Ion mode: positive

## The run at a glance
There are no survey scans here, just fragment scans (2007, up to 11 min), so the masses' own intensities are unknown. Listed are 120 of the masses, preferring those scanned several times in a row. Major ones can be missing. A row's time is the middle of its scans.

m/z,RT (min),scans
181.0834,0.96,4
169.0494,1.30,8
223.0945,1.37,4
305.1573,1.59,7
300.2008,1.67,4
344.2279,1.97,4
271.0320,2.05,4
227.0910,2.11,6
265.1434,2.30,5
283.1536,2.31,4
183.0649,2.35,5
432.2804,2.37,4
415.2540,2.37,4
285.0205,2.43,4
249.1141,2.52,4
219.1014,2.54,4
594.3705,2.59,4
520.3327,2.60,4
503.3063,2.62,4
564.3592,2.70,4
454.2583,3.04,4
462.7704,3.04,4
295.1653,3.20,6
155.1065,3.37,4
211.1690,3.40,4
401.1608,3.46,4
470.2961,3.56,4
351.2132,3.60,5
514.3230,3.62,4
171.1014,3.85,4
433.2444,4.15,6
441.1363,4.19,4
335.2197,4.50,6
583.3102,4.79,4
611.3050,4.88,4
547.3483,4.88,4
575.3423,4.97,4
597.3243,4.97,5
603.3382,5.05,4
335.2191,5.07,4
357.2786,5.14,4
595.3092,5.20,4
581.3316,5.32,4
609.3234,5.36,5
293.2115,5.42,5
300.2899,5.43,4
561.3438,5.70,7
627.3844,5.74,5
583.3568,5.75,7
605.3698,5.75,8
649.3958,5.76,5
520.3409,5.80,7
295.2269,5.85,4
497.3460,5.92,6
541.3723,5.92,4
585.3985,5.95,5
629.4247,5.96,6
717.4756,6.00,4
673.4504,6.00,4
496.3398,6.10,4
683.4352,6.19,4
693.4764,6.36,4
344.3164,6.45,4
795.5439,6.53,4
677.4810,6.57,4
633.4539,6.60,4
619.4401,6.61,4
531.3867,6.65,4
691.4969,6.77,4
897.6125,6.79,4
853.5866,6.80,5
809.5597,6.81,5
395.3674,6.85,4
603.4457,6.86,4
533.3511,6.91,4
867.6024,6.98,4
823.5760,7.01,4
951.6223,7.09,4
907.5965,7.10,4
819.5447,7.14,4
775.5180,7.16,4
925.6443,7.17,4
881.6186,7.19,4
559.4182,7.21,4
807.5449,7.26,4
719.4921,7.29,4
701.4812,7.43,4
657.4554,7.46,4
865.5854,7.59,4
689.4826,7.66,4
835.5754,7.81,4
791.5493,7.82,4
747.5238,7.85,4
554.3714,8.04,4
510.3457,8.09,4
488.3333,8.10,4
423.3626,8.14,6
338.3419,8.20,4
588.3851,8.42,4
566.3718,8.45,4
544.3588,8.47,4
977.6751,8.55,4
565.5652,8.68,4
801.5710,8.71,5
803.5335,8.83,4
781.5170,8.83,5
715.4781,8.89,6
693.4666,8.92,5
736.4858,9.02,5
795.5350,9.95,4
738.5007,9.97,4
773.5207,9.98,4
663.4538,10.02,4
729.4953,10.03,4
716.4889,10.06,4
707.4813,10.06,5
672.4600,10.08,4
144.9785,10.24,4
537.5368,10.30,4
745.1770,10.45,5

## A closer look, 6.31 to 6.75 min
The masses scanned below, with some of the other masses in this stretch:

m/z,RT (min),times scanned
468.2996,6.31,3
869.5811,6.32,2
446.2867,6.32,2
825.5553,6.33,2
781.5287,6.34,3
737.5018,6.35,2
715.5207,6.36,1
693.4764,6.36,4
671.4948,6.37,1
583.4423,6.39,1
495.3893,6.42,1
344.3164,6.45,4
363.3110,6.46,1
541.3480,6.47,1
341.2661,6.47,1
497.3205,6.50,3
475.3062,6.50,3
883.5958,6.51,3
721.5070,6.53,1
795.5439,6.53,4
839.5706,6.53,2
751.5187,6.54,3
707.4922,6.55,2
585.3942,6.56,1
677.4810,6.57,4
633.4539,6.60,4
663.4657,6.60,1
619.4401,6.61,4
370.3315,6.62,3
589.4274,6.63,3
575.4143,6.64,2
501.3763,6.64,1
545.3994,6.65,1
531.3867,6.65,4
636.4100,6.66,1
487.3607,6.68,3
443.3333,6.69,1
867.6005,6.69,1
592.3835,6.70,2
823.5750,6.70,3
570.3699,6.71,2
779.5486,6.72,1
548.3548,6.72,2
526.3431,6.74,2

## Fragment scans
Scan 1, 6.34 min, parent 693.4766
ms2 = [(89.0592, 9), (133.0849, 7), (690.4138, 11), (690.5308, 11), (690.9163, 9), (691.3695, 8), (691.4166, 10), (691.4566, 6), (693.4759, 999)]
Ion formula C34H70NaO12+; adduct and structure open. This ion alone may not settle the call.

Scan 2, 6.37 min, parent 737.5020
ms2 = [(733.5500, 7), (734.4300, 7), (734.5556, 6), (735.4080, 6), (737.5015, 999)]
Ion formula probably C36H74NaO13+. This scan alone may not settle the call.

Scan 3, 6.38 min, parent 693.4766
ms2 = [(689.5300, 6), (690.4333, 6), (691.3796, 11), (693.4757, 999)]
Ion formula C34H70NaO12+; adduct and structure open. This ion alone may not settle the call.

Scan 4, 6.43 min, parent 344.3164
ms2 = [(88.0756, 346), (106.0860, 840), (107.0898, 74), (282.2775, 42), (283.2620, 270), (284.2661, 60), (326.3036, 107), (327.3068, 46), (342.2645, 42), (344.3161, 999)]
Likely N,N-bis(2-hydroxyethyl)hexadecanamide, CCCCCCCCCCCCCCCC(=O)N(CCO)CCO or a close isomer (C20H41NO3, [M+H]+). Class: Fatty Acyls.
Peaks: 88.0756 C4H10NO+; 106.0860 C4H12NO2+; 282.2775 C18H36NO+ loss of C2H6O2; 283.2620 C18H35O2+ loss of C2H7NO; 326.3036 C20H40NO2+ loss of H2O; 344.3161 C20H42NO3+ precursor

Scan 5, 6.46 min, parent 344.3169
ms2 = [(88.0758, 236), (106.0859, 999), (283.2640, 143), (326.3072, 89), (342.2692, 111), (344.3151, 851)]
Ion formula C20H42NO3+; adduct and structure open. This scan alone may not settle the call.
Ranked candidates for C20H41NO3 [M+H]+: N,N-bis(2-hydroxyethyl)hexadecanamide, CCCCCCCCCCCCCCCC(=O)N(CCO)CCO 18%; none of these 82%
Peaks: 88.0758 C4H10NO+; 106.0859 C4H12NO2+; 344.3151 C20H42NO3+ precursor

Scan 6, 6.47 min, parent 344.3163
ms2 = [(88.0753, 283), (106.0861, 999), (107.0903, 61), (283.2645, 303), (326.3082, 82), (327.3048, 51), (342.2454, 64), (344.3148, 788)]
Ion formula C20H42NO3+; adduct and structure open. This scan alone may not settle the call.
Ranked candidates for C20H41NO3 [M+H]+: N,N-bis(2-hydroxyethyl)hexadecanamide, CCCCCCCCCCCCCCCC(=O)N(CCO)CCO 18%; none of these 82%
Peaks: 88.0753 C4H10NO+; 106.0861 C4H12NO2+; 344.3148 C20H42NO3+ precursor

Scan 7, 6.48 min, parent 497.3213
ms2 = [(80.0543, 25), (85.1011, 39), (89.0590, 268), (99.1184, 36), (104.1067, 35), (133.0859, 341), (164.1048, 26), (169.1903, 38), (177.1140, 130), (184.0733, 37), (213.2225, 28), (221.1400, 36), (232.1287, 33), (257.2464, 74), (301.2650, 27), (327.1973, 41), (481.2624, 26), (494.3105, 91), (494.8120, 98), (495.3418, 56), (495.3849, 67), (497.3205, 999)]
Low-mass fragments fit 133.0859 C6H13O3+, 104.1067 C5H14NO+, 89.0590 C4H9O2+, 85.1011 C6H13+.

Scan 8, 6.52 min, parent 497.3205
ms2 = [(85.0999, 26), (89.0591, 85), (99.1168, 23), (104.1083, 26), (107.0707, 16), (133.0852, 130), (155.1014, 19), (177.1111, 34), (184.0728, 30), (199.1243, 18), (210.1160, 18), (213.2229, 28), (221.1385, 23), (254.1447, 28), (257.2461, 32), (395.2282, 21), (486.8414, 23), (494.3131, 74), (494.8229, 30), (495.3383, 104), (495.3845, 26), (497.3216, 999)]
Low-mass fragments fit 107.0707 C4H11O3+, 99.1168 C7H15+, 89.0591 C4H9O2+.

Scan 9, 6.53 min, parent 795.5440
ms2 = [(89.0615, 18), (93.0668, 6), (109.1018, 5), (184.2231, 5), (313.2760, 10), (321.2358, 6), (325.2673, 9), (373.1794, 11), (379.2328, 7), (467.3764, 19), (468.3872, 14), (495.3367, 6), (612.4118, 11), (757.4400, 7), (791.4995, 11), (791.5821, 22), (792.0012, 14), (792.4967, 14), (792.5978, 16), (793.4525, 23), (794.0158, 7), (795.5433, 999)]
Ion formula probably C39H80NaO14+. This ion alone may not settle the call.

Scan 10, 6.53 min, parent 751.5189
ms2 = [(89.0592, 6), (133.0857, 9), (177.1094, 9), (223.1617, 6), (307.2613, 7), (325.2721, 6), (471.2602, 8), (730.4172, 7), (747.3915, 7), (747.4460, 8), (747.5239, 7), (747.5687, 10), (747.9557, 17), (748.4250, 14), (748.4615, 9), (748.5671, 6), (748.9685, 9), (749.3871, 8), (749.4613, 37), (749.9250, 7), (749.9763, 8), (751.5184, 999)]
Ion formula probably C37H76NaO13+. This ion alone may not settle the call.

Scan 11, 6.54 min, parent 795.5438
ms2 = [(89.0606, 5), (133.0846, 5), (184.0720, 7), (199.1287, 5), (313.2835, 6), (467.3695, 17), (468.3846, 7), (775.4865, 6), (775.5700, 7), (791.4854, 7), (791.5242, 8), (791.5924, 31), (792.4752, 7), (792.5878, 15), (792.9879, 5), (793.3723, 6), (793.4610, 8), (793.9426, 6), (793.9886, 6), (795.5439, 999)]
Ion formula probably C39H80NaO14+. This ion alone may not settle the call.

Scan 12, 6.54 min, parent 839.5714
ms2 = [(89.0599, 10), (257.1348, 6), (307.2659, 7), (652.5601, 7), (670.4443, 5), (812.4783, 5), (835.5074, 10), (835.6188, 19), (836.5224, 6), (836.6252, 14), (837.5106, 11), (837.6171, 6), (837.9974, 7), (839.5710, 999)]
Ion formula probably C41H84NaO15+. This ion alone may not settle the call.

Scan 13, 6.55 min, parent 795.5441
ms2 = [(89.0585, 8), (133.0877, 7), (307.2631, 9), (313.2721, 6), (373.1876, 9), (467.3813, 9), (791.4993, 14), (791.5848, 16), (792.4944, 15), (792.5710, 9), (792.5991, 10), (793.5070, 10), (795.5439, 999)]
Ion formula probably C39H80NaO14+. This ion alone may not settle the call.

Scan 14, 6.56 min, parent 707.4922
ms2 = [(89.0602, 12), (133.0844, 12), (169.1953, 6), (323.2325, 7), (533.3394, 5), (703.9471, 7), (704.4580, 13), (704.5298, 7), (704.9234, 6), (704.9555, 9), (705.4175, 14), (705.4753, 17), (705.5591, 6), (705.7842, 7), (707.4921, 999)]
Ion formula probably C35H72NaO12+. This ion alone may not settle the call.

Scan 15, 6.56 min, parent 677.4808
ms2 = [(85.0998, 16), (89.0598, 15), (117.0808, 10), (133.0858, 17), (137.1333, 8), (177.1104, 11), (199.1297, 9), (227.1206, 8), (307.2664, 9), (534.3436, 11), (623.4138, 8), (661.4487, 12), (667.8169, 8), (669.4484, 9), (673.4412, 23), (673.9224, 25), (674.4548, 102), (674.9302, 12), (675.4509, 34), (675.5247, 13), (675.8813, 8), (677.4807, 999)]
Ion formula C34H70NaO11+; adduct and structure open. This ion alone may not settle the call.

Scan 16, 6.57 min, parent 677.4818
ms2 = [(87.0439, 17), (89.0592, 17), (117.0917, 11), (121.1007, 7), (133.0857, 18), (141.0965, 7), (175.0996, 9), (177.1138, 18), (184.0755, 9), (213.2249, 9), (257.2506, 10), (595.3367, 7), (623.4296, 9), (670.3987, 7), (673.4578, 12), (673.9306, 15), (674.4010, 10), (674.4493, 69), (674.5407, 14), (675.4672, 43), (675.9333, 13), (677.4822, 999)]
Ion formula C34H70NaO11+; adduct and structure open. This ion alone may not settle the call.

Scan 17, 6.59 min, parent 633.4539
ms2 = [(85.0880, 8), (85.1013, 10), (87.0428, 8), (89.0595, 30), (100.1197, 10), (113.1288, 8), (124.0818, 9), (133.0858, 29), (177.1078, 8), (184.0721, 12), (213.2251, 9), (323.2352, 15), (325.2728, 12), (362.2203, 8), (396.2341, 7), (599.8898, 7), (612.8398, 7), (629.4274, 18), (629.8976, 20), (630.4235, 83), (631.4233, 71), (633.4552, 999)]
Low-mass fragments fit 133.0858 C6H13O3+, 89.0595 C4H9O2+, 85.1013 C6H13+.

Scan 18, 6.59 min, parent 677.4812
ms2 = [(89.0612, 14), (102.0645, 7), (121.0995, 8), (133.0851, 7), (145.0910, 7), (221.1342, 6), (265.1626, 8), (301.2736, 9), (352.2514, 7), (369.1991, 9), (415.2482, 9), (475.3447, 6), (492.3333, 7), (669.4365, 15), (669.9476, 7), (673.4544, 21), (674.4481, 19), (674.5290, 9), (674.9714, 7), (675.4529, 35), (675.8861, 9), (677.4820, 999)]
Ion formula C34H70NaO11+; adduct and structure open. This ion alone may not settle the call.

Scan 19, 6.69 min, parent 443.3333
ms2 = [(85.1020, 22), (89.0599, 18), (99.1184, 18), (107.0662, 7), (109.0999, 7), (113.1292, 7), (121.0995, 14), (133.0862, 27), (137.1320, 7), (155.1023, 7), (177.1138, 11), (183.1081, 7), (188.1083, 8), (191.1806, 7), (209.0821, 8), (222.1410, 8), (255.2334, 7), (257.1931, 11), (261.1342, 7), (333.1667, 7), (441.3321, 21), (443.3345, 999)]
Ion formula probably C23H48NaO6+. This ion alone may not settle the call.

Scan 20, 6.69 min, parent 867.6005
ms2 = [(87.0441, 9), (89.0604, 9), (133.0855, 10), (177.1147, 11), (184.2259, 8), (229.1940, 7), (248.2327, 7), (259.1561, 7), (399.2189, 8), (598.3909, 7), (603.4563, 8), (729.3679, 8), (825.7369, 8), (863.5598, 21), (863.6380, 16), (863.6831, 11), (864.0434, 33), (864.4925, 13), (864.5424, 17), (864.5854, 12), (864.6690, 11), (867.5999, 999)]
Low-mass fragments fit 133.0855 C6H13O3+, 87.0441 C4H7O2+.

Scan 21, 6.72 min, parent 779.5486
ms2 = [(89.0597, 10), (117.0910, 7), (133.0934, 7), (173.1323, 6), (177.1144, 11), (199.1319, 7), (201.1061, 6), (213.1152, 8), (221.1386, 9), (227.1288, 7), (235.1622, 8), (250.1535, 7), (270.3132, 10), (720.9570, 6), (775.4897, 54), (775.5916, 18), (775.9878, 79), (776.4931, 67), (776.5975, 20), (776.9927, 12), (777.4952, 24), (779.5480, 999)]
Low-mass fragments fit 173.1323 C13H17+, 117.0910 C6H13O2+, 89.0597 C4H9O2+.

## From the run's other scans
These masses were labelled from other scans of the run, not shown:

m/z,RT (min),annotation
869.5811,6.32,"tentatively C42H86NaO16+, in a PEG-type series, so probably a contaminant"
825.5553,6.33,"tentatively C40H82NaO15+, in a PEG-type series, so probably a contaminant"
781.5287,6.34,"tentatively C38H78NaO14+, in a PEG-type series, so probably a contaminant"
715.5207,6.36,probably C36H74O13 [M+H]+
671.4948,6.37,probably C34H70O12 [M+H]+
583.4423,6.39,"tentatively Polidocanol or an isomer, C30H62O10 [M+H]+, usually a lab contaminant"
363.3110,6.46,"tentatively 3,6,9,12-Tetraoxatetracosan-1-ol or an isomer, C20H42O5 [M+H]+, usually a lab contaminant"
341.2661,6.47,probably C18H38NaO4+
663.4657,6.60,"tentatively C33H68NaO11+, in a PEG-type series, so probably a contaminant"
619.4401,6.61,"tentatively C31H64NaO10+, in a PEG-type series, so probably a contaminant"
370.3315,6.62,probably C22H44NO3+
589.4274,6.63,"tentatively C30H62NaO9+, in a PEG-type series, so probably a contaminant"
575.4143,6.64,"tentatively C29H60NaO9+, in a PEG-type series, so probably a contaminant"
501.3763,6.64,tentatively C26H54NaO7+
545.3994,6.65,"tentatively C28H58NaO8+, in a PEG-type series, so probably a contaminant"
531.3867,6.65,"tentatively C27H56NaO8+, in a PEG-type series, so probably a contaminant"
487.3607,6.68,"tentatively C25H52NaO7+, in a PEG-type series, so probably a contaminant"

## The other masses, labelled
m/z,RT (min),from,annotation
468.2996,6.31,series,"likely an ethoxylated polymer, one of a series with steps of C2H4O"
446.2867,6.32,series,"likely an ethoxylated polymer, one of a series with steps of C2H4O"
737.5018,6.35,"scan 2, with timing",probably [M+Na]+ of the molecule that gives 715.5207 (C36H74O13)
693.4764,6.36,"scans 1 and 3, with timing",probably [M+Na]+ of the molecule that gives 671.4948 (C34H70O12)
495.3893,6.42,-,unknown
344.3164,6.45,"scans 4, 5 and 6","likely N,N-bis(2-hydroxyethyl)hexadecanamide or an isomer, C20H41NO3 [M+H]+, usually a lab contaminant"
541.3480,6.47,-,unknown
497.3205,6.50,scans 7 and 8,unknown
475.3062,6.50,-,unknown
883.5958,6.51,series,"likely an ethoxylated polymer, one of a series with steps of C2H4O"
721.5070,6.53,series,"likely an ethoxylated polymer, one of a series with steps of C2H4O"
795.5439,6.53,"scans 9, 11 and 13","tentatively C39H80NaO14+, in a PEG-type series, so probably a contaminant"
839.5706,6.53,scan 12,"tentatively C41H84NaO15+, in a PEG-type series, so probably a contaminant"
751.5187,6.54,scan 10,"tentatively C37H76NaO13+, in a PEG-type series, so probably a contaminant"
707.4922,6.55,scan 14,"tentatively C35H72NaO12+, in a PEG-type series, so probably a contaminant"
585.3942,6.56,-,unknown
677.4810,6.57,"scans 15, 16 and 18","probably C34H70NaO11+, in a PEG-type series, so probably a contaminant"
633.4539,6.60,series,"likely an ethoxylated polymer, one of a series with steps of C2H4O"
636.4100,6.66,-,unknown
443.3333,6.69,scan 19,"tentatively C23H48NaO6+, in a PEG-type series, so probably a contaminant"
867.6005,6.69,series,"likely an ethoxylated polymer, one of a series with steps of C2H4O"
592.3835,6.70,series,"likely an ethoxylated polymer, one of a series with steps of C2H4O"
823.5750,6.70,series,"likely an ethoxylated polymer, one of a series with steps of C2H4O"
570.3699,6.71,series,"likely an ethoxylated polymer, one of a series with steps of C2H4O"
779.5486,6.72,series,"likely an ethoxylated polymer, one of a series with steps of C2H4O"
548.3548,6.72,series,"likely an ethoxylated polymer, one of a series with steps of C2H4O"
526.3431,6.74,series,"likely an ethoxylated polymer, one of a series with steps of C2H4O"

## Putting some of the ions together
- At 6.36 min, 2 masses probably come from one molecule, C36H74O13: 715.5207 [M+H]+ and 737.5018 [M+Na]+.
- At 6.37 min, 2 masses probably come from one molecule, C34H70O12: 671.4948 [M+H]+ and 693.4764 [M+Na]+.